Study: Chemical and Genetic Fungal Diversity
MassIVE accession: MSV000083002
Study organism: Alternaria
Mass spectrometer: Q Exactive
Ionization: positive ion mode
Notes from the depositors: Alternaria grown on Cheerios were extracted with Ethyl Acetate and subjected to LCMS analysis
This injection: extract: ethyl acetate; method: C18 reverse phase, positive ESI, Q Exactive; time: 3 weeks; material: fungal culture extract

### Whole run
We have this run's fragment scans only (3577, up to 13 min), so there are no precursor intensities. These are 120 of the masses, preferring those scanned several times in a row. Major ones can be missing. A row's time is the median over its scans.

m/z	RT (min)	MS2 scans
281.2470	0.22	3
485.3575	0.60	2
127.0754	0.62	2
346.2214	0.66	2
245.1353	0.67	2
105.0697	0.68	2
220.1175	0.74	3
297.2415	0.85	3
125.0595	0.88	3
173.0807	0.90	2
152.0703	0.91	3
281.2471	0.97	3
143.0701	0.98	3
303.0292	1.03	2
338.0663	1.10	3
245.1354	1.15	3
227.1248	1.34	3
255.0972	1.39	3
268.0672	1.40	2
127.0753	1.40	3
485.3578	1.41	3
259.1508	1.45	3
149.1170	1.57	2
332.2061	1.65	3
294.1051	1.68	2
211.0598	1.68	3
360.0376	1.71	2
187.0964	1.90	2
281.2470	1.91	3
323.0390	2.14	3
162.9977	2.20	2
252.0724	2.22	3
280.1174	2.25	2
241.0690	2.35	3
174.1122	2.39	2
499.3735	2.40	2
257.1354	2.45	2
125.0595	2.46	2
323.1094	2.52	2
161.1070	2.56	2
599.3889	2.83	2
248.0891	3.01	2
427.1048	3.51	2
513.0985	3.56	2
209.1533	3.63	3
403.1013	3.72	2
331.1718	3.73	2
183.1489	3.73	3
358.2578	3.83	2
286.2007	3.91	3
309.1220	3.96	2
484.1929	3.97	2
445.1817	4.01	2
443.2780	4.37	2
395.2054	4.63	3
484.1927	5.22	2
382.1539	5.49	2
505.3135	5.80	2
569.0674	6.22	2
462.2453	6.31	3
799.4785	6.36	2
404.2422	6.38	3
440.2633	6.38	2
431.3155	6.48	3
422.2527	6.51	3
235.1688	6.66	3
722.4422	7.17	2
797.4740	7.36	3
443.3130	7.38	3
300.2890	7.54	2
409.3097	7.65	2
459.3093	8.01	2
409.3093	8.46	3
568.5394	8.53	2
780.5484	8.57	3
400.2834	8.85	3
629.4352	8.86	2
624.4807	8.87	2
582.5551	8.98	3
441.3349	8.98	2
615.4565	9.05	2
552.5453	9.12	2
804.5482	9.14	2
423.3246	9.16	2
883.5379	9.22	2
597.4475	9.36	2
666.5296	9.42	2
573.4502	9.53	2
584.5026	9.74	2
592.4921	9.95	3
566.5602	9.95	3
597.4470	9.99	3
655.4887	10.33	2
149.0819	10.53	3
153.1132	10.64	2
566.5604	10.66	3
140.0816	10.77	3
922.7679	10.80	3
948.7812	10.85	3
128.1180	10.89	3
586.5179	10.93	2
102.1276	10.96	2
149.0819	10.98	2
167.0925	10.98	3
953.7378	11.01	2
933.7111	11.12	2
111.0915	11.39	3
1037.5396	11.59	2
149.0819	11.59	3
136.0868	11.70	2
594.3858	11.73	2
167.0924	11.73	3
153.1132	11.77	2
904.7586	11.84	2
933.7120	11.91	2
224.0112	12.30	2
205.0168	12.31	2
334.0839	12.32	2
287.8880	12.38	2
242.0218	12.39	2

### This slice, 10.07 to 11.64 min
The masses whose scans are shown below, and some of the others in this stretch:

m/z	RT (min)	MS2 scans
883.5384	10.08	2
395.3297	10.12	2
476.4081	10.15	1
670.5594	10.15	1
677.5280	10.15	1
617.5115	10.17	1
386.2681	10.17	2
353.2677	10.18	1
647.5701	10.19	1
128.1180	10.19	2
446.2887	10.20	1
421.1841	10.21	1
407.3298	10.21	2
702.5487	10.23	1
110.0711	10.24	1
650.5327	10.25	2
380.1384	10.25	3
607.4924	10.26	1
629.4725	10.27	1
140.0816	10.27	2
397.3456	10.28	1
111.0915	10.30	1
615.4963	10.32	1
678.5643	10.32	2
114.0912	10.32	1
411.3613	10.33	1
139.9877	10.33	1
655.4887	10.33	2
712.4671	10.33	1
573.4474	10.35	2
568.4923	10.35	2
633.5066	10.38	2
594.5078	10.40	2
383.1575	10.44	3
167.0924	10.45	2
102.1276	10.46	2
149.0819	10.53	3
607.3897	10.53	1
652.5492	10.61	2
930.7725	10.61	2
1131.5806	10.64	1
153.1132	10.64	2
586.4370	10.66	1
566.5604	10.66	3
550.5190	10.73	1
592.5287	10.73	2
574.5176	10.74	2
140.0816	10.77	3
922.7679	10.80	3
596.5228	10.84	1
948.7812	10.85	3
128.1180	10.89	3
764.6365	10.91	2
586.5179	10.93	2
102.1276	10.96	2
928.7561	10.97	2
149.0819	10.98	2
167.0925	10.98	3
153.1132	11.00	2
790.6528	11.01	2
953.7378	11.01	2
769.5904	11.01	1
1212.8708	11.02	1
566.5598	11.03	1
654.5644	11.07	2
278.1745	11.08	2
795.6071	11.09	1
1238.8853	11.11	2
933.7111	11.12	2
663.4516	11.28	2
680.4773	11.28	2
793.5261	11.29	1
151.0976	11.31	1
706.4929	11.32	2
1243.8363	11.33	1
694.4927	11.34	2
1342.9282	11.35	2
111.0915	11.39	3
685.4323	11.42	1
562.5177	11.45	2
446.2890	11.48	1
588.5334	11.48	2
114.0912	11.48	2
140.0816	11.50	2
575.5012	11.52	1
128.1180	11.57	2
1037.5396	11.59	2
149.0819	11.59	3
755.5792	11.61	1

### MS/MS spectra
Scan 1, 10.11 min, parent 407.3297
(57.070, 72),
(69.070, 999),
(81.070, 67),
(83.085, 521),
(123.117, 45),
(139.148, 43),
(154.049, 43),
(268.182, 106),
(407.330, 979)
Ion formula probably C29H43O+. Estimated probability 0.61.
Chance of each structure:
- CC(=CC(C)C1CCC2=C3C=CC4=CC(=O)CCC4(C)C3CCC21C)C(C)C(C)C as [M+H]+ 40%
- stigmasta-4,6,8(14),22-tetraen-3-one, CCC(C=CC(C)C1CCC2=C3C=CC4=CC(=O)CCC4(C)C3CCC21C)C(C)C as [M+H]+ 5%
- COC1C=C2C(=CCC3(C)C2CCC3C(C)C=CC(C)C(C)C)C2(C)CCC(O)CC12O as [M+H-2H2O]+ 4%
- not listed 51%

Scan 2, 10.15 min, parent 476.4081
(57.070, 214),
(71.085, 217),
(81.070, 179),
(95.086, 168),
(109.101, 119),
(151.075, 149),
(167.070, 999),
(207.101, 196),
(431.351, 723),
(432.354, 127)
Ion formula probably C30H54NO3+. This spectrum alone may not be enough to confirm it. Estimated probability 0.55.

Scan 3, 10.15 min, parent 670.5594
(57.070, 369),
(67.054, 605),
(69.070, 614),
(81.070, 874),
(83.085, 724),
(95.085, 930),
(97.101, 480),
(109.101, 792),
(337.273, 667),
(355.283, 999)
Ion C39H76NO7+, likely [M+NH4]+ of C39H72O7; structure open. Estimated probability 0.98.

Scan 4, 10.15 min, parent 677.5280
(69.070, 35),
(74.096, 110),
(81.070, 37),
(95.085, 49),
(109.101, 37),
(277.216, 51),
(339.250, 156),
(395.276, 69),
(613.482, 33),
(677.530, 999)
Ion formula probably C39H74NaO7+. This scan alone may not settle the call. Estimated probability 0.68.

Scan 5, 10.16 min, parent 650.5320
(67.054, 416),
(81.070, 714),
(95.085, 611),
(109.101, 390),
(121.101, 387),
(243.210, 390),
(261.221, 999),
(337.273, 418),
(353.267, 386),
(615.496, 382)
The ion is C39H72NO6+. Estimated probability 0.97. Class: Glycerolipids.

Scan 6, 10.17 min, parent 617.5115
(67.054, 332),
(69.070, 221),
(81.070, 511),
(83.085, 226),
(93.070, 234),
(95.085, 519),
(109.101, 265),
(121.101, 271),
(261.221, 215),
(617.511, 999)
Comes out with scan 3, and the two masses fit one molecule, C39H72O7, as [M+NH4]+ there and [M+H-2H2O]+ here. So this ion is probably C39H69O5+.

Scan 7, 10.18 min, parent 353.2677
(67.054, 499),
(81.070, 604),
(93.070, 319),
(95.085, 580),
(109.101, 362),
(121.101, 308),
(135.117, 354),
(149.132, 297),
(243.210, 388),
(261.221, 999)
The ion is C21H37O4+. Estimated probability 1.00. Class: Fatty Acyls.

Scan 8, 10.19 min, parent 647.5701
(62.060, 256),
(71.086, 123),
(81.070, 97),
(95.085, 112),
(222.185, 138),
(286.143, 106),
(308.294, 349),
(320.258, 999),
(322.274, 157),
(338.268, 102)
Tentative formulas, best first: C40H75N2O4+ 0.55. Low-mass fragments fit 95.085 C7H11+, 81.070 C6H9+, 71.086 C5H11+, 62.060 C2H8NO+.

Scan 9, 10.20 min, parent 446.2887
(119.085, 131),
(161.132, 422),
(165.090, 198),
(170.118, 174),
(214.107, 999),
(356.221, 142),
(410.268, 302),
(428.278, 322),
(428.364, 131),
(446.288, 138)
Ion C26H40NO5+, likely [M+H]+ of C26H39NO5; structure open. Estimated probability 0.95.

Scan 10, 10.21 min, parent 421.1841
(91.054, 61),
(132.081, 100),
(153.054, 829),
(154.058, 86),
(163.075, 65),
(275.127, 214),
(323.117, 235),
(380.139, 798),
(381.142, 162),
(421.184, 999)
Ion C22H29O8+, likely [M+H]+ of C22H28O8; structure open.

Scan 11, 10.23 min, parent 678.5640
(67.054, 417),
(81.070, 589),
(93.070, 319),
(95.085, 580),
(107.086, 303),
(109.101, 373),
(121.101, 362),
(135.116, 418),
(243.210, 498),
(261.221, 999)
Ion formula probably C41H76NO6+.

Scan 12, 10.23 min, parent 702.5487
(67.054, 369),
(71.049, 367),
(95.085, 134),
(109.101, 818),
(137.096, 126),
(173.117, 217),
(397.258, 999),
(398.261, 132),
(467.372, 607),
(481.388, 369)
Ion C39H76NO9+, likely [M+NH4]+ of C39H72O9; structure open. Estimated probability 0.93.

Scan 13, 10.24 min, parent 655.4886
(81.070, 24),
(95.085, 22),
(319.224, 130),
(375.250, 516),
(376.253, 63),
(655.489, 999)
Ion formula probably C39H68NaO6+.

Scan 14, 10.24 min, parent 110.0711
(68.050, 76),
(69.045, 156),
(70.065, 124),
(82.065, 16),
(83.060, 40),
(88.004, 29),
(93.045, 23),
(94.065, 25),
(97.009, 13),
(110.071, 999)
The ion is C5H8N3+. Estimated probability 1.00.

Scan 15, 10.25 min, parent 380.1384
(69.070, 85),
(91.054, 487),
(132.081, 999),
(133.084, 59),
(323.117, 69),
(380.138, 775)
The ion is C24H18N3O2+. Estimated probability 0.99. Class: Pyrimidodiazepines.

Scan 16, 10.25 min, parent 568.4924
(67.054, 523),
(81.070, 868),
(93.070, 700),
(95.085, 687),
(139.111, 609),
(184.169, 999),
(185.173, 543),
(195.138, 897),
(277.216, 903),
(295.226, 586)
Ion formula probably C34H66NO5+. This ion alone may not settle the call. Estimated probability 0.74.

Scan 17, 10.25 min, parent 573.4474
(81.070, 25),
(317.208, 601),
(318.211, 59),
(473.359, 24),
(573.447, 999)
Ion formula probably C34H62NaO5+. Estimated probability 0.76.

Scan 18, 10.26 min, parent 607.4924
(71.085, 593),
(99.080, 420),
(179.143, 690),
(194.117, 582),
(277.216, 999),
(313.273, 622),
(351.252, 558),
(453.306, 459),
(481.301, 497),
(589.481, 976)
Ion formula probably C37H67O6+.

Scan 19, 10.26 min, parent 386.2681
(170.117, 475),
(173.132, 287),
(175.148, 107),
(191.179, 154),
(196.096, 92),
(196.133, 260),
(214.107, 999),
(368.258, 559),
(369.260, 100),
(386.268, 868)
Ion C24H36NO3+, likely [M+H]+ of C24H35NO3; structure open. Estimated probability 0.92.

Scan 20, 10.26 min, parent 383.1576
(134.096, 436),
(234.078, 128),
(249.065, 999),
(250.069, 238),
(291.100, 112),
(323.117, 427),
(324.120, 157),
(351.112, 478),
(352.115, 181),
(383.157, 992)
Low-mass fragments fit 134.096 C9H12N+.

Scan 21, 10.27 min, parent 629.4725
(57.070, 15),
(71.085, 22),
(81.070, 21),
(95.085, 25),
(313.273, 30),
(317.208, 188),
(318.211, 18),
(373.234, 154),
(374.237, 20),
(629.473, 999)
Ion formula probably C37H66NaO6+.

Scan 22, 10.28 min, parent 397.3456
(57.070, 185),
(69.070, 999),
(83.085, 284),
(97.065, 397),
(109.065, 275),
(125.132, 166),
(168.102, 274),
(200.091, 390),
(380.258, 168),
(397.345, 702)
Ion formula probably C28H45O+. Estimated probability 0.83. Class: Steroids and steroid derivatives.
Chance of each structure for C28H44O [M+H]+:
- 3-dehydro-4-methylzymosterol, CC(C)=CCCC(C)C1CCC2C3=C(CCC21C)C1(C)CCC(=O)C(C)C1CC3 17%
- CC(C)=CCCC(C)C1CCC2C3=C(CCC21C)C1(C)CC(C)C(=O)CC1CC3 11%
- CCC(C=CCC1CCC2C3CCC4=CC(=O)CCC4(C)C3CCC12C)C(C)C 9%
- not listed 63%

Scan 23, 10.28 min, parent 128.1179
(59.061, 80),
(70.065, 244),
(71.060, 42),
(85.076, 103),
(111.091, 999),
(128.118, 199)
The ion is C6H14N3+. Estimated probability 1.00.
Chance of each structure for C6H13N3 [M+H]+:
- 2-(2-methyl-4,5-dihydroimidazol-1-yl)ethanamine, CC1=NCCN1CCN 10%
- not listed 90%

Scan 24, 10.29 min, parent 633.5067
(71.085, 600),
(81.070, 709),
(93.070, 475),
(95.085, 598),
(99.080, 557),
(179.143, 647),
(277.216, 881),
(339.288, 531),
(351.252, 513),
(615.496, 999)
Ion formula probably C39H69O6+.

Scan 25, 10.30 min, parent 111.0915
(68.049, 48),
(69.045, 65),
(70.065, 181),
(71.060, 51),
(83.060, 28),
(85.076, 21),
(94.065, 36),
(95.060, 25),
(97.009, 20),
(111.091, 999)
The ion is C6H11N2+. Estimated probability 1.00.

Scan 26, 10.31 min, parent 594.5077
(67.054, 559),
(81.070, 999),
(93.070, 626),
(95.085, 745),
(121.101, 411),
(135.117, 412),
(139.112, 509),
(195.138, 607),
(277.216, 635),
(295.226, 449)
Ion C36H68NO5+, likely [M+NH4]+ of C36H64O5; structure open. Estimated probability 0.76.

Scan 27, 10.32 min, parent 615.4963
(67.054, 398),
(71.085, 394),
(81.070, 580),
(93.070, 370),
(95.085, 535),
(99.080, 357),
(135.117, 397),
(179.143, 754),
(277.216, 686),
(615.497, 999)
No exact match. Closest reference: DG 36:6 ([M+H]+ 613.4827), shifted by +2.0157 (+H2). That gives C39H66O5 ([M+H]+). Treat the relationship as a lead only.

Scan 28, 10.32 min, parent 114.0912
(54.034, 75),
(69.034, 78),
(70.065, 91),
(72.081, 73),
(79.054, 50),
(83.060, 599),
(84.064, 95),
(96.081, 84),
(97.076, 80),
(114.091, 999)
Ion C6H12NO+, likely [M+H]+ of C6H11NO; structure open.

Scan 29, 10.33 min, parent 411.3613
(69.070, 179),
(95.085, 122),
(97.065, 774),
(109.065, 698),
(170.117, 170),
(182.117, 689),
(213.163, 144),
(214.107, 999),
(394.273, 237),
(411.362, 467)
Ion formula probably C29H47O+. This ion alone may not settle the call. Estimated probability 0.71.

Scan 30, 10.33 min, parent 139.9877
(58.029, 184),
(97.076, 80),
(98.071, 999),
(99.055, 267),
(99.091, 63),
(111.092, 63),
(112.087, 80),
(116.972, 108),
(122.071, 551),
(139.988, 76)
Unassigned.

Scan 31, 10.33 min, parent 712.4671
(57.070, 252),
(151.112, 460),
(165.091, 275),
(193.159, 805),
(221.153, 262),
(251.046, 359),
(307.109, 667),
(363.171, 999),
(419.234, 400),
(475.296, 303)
Tentative formulas, best first: C42H67NO6P+ 0.15. Low-mass fragments fit 165.091 C10H13O2+, 151.112 C10H15O+, 57.070 C4H9+.

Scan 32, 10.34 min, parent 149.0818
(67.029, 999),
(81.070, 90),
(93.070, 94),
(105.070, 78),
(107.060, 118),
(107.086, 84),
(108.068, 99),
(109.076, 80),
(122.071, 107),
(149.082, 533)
The ion is C7H9N4+. Estimated probability 1.00.

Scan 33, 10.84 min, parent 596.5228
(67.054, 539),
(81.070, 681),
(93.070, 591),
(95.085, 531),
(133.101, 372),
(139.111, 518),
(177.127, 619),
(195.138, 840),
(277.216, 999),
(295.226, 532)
Ion formula probably C36H70NO5+. This spectrum alone may not be enough to confirm it. Estimated probability 0.71.

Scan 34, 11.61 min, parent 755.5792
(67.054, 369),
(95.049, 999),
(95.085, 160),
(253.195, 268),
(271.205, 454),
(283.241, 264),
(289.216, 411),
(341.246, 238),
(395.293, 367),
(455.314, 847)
Tentative formulas, best first: C47H79O7+ 0.68. If right, neutral C47H78O7, [M+H]+. Low-mass fragments fit 95.085 C7H11+, 95.049 C6H7O+, 67.054 C5H7+.

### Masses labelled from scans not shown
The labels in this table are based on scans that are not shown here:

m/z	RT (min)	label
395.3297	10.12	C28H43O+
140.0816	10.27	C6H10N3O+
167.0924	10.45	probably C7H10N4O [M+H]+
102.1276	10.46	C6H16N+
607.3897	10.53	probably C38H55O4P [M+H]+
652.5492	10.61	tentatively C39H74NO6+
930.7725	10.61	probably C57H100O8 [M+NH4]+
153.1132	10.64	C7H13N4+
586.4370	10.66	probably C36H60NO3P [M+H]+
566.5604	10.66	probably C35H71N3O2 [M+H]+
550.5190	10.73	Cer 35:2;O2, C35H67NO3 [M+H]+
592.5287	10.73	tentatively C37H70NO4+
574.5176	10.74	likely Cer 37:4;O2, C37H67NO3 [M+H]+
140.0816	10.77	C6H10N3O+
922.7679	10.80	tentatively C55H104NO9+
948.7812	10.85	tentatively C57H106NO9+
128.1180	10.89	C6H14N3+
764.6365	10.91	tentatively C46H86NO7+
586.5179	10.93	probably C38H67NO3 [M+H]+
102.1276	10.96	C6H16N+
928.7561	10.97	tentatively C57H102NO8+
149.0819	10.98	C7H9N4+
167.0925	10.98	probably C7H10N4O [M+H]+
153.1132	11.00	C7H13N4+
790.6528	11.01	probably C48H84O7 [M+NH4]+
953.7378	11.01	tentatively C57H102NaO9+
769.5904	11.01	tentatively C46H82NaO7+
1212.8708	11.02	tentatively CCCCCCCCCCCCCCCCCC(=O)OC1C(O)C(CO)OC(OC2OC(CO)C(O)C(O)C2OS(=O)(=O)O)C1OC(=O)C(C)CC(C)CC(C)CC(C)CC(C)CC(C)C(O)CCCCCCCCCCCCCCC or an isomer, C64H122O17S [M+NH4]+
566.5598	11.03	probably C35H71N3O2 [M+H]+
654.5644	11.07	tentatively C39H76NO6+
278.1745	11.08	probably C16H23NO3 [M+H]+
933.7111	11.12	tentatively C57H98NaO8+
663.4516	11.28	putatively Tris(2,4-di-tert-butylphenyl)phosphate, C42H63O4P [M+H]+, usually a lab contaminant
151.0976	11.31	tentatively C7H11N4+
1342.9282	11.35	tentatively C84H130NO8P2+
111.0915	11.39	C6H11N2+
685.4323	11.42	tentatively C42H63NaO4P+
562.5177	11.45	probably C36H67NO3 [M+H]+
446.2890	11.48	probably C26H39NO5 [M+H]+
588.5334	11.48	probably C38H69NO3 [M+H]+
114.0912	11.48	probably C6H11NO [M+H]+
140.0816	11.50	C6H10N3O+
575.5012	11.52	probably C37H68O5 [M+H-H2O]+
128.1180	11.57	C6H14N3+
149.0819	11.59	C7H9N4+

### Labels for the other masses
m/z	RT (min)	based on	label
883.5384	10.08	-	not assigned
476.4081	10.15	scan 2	tentatively C30H54NO3+
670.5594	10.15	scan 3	probably C39H72O7 [M+NH4]+
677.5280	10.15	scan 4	tentatively C39H74NaO7+
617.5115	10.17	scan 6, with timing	probably [M+H-2H2O]+ of the molecule that gives 670.5594 (C39H72O7)
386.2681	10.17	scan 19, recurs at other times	probably C24H35NO3 [M+H]+ (perhaps background, or a peak's tail)
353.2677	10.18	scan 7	C21H37O4+
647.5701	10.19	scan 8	not assigned
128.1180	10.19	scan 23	C6H14N3+
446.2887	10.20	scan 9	probably C26H39NO5 [M+H]+
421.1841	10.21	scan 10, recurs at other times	probably C22H28O8 [M+H]+ (perhaps background, or a peak's tail)
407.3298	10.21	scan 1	tentatively C29H43O+
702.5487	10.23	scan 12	probably C39H72O9 [M+NH4]+
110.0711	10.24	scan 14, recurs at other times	C5H8N3+ (perhaps background, or a peak's tail)
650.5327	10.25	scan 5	C39H72NO6+
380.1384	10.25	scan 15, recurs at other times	C24H18N3O2+ (perhaps background, or a peak's tail)
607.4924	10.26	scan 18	tentatively C37H67O6+
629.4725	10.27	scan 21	tentatively C37H66NaO6+
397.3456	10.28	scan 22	tentatively C28H45O+
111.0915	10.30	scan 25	C6H11N2+
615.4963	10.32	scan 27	probably C39H66O5 [M+H]+
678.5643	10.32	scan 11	tentatively C41H76NO6+
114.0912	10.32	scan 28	probably C6H11NO [M+H]+
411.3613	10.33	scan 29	tentatively C29H47O+
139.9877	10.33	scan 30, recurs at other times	not assigned (perhaps background, or a peak's tail)
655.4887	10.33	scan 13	tentatively C39H68NaO6+
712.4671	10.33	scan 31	not assigned
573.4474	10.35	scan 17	tentatively C34H62NaO5+
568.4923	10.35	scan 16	tentatively C34H66NO5+
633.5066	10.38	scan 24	tentatively C39H69O6+
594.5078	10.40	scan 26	probably C36H64O5 [M+NH4]+
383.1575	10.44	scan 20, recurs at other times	not assigned (perhaps background, or a peak's tail)
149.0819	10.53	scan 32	C7H9N4+
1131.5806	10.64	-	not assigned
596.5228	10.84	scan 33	tentatively C36H70NO5+
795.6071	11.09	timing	probably [M+Na]+ of the molecule that gives 790.6528 (C48H84O7)
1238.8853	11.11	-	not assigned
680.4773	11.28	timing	probably [M+NH4]+ of the molecule that gives 663.4516 (putatively Tris(2,4-di-tert-butylphenyl)phosphate), usually a lab contaminant
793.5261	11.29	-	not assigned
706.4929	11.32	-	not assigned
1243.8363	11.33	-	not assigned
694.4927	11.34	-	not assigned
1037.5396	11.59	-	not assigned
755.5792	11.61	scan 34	not assigned

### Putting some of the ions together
- At 10.15 min, 2 masses probably come from one molecule, C39H72O7: 670.5594 [M+NH4]+ and 617.5115 [M+H-2H2O]+.
- At 11.01 min, 2 masses probably come from one molecule, C48H84O7: 790.6528 [M+NH4]+ and 795.6071 [M+Na]+.
- At 11.28 min, 2 masses probably come from one molecule, putatively Tris(2,4-di-tert-butylphenyl)phosphate (C42H63O4P), usually a lab contaminant: 663.4516 [M+H]+ and 680.4773 [M+NH4]+.